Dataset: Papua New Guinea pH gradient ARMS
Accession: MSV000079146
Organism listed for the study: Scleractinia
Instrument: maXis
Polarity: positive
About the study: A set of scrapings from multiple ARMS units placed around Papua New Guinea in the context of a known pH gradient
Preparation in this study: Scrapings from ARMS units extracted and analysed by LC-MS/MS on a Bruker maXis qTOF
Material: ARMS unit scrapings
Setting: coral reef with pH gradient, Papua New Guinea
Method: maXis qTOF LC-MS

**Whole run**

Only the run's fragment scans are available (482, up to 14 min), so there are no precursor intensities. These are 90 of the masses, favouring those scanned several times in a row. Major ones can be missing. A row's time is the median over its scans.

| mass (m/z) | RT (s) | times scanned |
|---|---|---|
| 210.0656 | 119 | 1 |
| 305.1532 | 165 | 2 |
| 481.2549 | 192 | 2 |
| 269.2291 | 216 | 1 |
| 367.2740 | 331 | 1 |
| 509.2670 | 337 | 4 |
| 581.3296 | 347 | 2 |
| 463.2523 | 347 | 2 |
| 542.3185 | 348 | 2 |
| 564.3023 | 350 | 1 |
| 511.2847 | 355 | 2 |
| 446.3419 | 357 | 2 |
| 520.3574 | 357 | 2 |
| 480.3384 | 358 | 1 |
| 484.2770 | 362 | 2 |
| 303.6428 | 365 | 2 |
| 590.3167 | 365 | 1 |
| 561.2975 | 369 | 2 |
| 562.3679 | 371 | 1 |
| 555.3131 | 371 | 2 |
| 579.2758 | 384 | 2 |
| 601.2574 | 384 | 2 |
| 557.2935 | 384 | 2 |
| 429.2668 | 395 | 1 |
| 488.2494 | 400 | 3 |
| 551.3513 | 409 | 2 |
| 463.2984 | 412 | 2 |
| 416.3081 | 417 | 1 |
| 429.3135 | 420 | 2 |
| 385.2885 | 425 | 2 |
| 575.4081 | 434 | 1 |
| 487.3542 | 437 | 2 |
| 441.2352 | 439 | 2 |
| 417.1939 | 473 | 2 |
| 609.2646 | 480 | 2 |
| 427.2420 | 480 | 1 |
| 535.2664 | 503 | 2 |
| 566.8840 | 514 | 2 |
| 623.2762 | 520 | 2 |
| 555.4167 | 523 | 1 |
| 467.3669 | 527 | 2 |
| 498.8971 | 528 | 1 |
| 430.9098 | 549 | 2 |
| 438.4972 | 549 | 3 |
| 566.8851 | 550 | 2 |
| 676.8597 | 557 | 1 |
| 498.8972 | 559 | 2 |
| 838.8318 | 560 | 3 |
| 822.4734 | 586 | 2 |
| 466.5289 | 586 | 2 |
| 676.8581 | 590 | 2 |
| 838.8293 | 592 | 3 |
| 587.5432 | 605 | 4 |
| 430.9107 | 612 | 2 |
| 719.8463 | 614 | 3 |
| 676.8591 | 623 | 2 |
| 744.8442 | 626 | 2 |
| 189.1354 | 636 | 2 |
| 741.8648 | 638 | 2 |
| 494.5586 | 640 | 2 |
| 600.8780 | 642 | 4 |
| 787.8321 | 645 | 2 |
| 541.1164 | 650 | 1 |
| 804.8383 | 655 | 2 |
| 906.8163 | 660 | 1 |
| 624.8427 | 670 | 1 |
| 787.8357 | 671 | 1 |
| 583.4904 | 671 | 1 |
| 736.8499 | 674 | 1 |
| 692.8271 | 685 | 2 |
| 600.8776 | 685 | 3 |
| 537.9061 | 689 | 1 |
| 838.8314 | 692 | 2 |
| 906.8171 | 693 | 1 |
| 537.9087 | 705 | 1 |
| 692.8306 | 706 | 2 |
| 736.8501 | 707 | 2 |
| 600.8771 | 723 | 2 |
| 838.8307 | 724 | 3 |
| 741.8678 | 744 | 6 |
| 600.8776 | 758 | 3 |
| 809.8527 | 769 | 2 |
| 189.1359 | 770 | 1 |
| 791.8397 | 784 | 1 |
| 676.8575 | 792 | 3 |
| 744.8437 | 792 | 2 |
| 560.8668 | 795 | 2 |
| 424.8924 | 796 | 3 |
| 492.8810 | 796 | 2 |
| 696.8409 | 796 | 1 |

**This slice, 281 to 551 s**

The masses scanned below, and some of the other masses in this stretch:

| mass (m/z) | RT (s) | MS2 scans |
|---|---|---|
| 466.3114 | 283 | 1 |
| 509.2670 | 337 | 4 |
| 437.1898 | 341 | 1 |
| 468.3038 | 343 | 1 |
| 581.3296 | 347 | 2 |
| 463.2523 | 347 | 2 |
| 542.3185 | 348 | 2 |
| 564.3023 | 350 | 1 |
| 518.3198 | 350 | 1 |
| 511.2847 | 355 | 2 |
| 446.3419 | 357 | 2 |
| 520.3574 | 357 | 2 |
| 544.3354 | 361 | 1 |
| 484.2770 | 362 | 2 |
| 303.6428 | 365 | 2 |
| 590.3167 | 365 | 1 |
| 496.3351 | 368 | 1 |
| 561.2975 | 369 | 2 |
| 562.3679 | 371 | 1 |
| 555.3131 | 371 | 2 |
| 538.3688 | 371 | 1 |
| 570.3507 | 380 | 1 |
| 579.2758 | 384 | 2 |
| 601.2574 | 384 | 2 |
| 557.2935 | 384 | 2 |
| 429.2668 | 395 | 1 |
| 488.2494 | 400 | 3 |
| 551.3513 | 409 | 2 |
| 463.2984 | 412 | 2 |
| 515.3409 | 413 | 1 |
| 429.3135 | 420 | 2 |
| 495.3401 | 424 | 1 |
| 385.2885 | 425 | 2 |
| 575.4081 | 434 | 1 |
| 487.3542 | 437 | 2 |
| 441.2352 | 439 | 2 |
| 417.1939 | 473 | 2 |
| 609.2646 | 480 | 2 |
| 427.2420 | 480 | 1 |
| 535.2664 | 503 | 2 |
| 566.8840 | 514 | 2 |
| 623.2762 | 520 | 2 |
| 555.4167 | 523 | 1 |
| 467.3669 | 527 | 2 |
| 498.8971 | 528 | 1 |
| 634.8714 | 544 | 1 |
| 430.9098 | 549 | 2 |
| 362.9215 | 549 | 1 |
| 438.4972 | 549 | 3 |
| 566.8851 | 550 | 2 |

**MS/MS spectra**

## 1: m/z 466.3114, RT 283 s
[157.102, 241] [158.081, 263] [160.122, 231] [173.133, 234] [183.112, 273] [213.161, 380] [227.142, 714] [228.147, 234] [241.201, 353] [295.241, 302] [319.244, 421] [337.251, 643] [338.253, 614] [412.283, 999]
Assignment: Likely glycocholic acid, CC(CCC(=O)NCC(=O)O)C1CCC2C3C(O)CC4CC(O)CCC4(C)C3CC(O)C12C or a close isomer (C26H43NO6, [M+H]+).
Annotated peaks: 412.283 = C26H38NO3+ (loss of 3 H2O); 338.253 = C16H36NO6+; 337.251 = C24H33O+; 227.142 = C16H19O+; 213.161 = C16H21+; 173.133 = C13H17+; 158.081 = C7H12NO3+; 157.102 = C12H13+

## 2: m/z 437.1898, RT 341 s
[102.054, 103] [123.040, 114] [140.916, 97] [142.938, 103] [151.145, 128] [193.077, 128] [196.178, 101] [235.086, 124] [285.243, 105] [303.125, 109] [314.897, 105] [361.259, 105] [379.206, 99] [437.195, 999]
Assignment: Tentative composition C24H30NaO6+. This ion alone may not settle the call.

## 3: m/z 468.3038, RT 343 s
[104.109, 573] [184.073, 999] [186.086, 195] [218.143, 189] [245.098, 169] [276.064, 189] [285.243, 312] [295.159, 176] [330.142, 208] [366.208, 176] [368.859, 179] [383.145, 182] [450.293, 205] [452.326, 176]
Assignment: Tentative composition C22H47NO7P+.

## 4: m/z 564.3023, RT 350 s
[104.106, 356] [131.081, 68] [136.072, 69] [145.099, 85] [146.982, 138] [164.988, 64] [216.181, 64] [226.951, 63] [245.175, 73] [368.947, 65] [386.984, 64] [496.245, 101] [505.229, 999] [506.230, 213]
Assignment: A weak lead: LPC 20:5, C28H48NO7P, [M+Na]+. This scan alone may not settle the call.
Annotated peaks: 505.229 = C25H39NaO7P+ (loss of C3H9N); 245.175 = C13H25O4+; 136.072 = C6H11NNaO+; 104.106 = C5H14NO+

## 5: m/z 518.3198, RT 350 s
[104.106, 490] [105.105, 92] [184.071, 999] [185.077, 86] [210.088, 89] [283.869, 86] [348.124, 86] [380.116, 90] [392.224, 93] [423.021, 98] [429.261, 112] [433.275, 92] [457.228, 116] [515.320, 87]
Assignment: A weak lead: LPC 18:3, C26H48NO7P, [M+H]+.
Annotated peaks: 210.088 = C7H17NO4P+; 184.071 = C5H15NO4P+; 104.106 = C5H14NO+

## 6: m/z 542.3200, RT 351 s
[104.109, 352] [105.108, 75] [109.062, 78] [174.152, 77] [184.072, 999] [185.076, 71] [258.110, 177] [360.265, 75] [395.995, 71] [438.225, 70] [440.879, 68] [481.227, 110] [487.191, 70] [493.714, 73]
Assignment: Comes out with scan 4, and together they fit one molecule, C28H48NO7P, as [M+Na]+ there and [M+H]+ here. A weak lead: LPC 20:5, C28H48NO7P, [M+H]+.
Annotated peaks: 184.072 = C5H15NO4P+; 104.109 = C5H14NO+

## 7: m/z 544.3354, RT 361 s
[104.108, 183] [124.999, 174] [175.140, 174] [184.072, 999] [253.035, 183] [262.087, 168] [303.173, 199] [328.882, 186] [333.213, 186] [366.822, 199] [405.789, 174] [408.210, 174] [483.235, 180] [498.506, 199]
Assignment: Tentative composition C28H51NO7P+. This scan alone may not settle the call.

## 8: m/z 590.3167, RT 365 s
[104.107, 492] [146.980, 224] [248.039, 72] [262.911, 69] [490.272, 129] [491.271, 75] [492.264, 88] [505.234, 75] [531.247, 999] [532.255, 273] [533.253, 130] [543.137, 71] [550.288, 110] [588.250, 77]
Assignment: A weak lead: LPC 22:6, C30H50NO7P, [M+Na]+. This ion alone may not settle the call.
Annotated peaks: 531.247 = C27H41NaO7P+ (loss of C3H9N); 505.234 = C25H39NaO7P+ (loss of C5H11N); 104.107 = C5H14NO+

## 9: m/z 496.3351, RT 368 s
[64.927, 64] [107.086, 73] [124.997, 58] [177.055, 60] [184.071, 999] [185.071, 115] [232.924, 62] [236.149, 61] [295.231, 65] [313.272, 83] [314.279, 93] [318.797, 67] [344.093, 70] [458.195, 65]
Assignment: Tentative composition C24H51NO7P+.
Annotated peaks: 313.272 = C19H37O3+; 184.071 = C5H15NO4P+; 177.055 = C10H9O3+; 107.086 = C8H11+

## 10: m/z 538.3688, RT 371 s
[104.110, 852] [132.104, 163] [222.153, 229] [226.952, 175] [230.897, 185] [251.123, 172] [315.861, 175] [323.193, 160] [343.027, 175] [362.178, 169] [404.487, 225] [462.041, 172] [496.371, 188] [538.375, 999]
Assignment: Tentative composition C30H52NO7+. This scan alone may not settle the call. Some main peaks are unassigned, so the spectrum may be mixed.

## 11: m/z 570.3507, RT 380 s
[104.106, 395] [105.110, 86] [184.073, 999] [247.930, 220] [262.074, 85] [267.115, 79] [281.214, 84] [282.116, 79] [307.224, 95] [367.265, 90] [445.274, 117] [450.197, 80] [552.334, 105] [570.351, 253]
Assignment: Tentative composition C30H53NO7P+.
Annotated peaks: 570.351 = C30H53NO7P+ precursor; 445.274 = C23H42O6P+; 307.224 = C19H31O3+; 184.073 = C5H15NO4P+; 104.106 = C5H14NO+

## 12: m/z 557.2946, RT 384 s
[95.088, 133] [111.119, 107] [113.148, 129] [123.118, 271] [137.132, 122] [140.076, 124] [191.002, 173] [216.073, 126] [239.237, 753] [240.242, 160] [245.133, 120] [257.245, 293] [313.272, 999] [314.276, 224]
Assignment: A weak lead: SQMG 16:0, C25H48O11S, [M+H]+. This scan alone may not settle the call.
Annotated peaks: 313.272 = C19H37O3+; 257.245 = C16H33O2+; 239.237 = C16H31O+; 137.132 = C10H17+; 123.118 = C9H15+

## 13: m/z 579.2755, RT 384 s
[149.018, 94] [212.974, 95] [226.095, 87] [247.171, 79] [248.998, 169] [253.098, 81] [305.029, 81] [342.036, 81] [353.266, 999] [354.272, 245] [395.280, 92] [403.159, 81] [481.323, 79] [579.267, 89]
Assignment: Elutes with scan 12, and together they fit one molecule, C25H48O11S, as [M+H]+ there and [M+Na]+ here. A weak lead: SQMG 16:0, C25H48O11S, [M+Na]+. This scan alone may not settle the call.

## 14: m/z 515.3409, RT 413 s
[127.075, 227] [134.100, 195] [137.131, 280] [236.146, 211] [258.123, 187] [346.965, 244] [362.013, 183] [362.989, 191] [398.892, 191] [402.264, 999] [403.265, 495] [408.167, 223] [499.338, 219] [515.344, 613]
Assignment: Tentative composition C28H48N2NaO5+. This scan alone may not settle the call.
Annotated peaks: 515.344 = C28H48N2NaO5+ precursor; 127.075 = C7H11O2+
Chance of each structure for C28H48N2O5 [M+Na]+: Kanamienamide, CCC(=CC(=O)N(C)C=CCCCC1CCC(C)CC(C)C(=O)N(C)C(CC(C)C)C(=O)O1)OC, p=30%; none of these, p=70%

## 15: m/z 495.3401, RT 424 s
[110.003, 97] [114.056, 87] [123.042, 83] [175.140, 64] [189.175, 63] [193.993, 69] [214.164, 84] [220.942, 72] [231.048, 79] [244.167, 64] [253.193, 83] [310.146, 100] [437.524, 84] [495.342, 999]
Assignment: Tentative composition C30H48NaO4+. This ion alone may not settle the call.

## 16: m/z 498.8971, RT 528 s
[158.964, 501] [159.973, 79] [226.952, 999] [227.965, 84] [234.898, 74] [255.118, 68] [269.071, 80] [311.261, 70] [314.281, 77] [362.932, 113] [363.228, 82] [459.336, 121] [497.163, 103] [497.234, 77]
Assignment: Reads as salt cluster ion. This scan alone may not settle the call.

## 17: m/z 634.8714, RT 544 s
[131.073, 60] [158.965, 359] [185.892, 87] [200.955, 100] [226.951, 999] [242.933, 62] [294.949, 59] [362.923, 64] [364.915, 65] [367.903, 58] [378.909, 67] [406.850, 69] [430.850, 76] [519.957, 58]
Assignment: Reads as salt cluster ion. This scan alone may not settle the call.

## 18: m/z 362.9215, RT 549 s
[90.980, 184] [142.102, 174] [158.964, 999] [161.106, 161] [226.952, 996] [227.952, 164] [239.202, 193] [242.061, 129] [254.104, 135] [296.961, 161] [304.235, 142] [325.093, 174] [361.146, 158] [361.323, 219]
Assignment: Reads as inorganic or metal-containing ion. This scan alone may not settle the call.

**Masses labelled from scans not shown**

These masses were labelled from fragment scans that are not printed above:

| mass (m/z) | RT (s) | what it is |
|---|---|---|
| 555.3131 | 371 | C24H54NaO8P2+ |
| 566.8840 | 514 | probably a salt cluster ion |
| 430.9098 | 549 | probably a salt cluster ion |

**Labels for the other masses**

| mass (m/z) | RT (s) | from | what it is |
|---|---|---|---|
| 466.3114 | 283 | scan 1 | likely glycocholic acid or an isomer, C26H43NO6 [M+H]+ |
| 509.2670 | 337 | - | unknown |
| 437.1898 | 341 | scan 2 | tentatively C24H30NaO6+ |
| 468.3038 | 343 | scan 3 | tentatively C22H47NO7P+ |
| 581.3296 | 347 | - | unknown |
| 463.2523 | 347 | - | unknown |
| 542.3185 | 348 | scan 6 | tentatively LPC 20:5, C28H48NO7P [M+H]+ |
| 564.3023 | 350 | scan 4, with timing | probably [M+Na]+ of the molecule that gives 542.3185 (tentatively LPC 20:5) |
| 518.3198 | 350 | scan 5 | tentatively LPC 18:3, C26H48NO7P [M+H]+ |
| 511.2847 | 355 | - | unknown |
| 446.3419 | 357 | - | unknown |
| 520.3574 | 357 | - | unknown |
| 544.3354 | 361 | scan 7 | tentatively C28H51NO7P+ |
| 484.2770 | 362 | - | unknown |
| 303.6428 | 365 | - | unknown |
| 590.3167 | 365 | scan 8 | tentatively LPC 22:6, C30H50NO7P [M+Na]+ |
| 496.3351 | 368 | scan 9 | tentatively C24H51NO7P+ |
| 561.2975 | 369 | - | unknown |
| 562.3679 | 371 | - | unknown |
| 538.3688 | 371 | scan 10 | tentatively C30H52NO7+ (the spectrum may be mixed) |
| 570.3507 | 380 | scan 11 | tentatively C30H53NO7P+ |
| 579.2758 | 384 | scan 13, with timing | probably [M+Na]+ of the molecule that gives 557.2935 (tentatively SQMG 16:0) |
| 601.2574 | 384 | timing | probably [M+2Na-H]+ of the molecule that gives 557.2935 (tentatively SQMG 16:0) |
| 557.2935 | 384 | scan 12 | tentatively SQMG 16:0, C25H48O11S [M+H]+ |
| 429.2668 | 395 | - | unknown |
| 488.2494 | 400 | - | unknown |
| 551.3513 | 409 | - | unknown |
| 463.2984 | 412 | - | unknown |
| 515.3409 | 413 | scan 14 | tentatively C28H48N2NaO5+ |
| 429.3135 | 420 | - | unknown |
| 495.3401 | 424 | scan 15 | tentatively C30H48NaO4+ |
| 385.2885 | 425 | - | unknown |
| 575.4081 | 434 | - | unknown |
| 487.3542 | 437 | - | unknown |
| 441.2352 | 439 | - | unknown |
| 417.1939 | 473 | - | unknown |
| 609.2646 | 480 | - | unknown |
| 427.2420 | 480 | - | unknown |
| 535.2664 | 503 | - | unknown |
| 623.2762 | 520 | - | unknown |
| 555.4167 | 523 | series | probably an ethoxylated polymer, in a series 44.026 Da apart in neutral mass |
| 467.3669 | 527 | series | probably an ethoxylated polymer, in a series 44.026 Da apart in neutral mass |
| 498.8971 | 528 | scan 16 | probably a salt cluster ion |
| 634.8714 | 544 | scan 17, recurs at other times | probably a salt cluster ion (perhaps background, or a peak's tail) |
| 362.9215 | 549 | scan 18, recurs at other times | probably an inorganic or metal-containing ion (perhaps background, or a peak's tail) |
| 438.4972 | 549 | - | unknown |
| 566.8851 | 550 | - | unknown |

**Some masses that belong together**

- At 348 s, 2 masses probably come from one molecule, tentatively LPC 20:5 (C28H48NO7P): 542.3185 [M+H]+ and 564.3023 [M+Na]+.
- At 384 s, 3 masses probably come from one molecule, tentatively SQMG 16:0 (C25H48O11S): 557.2935 [M+H]+, 579.2758 [M+Na]+ and 601.2574 [M+2Na-H]+.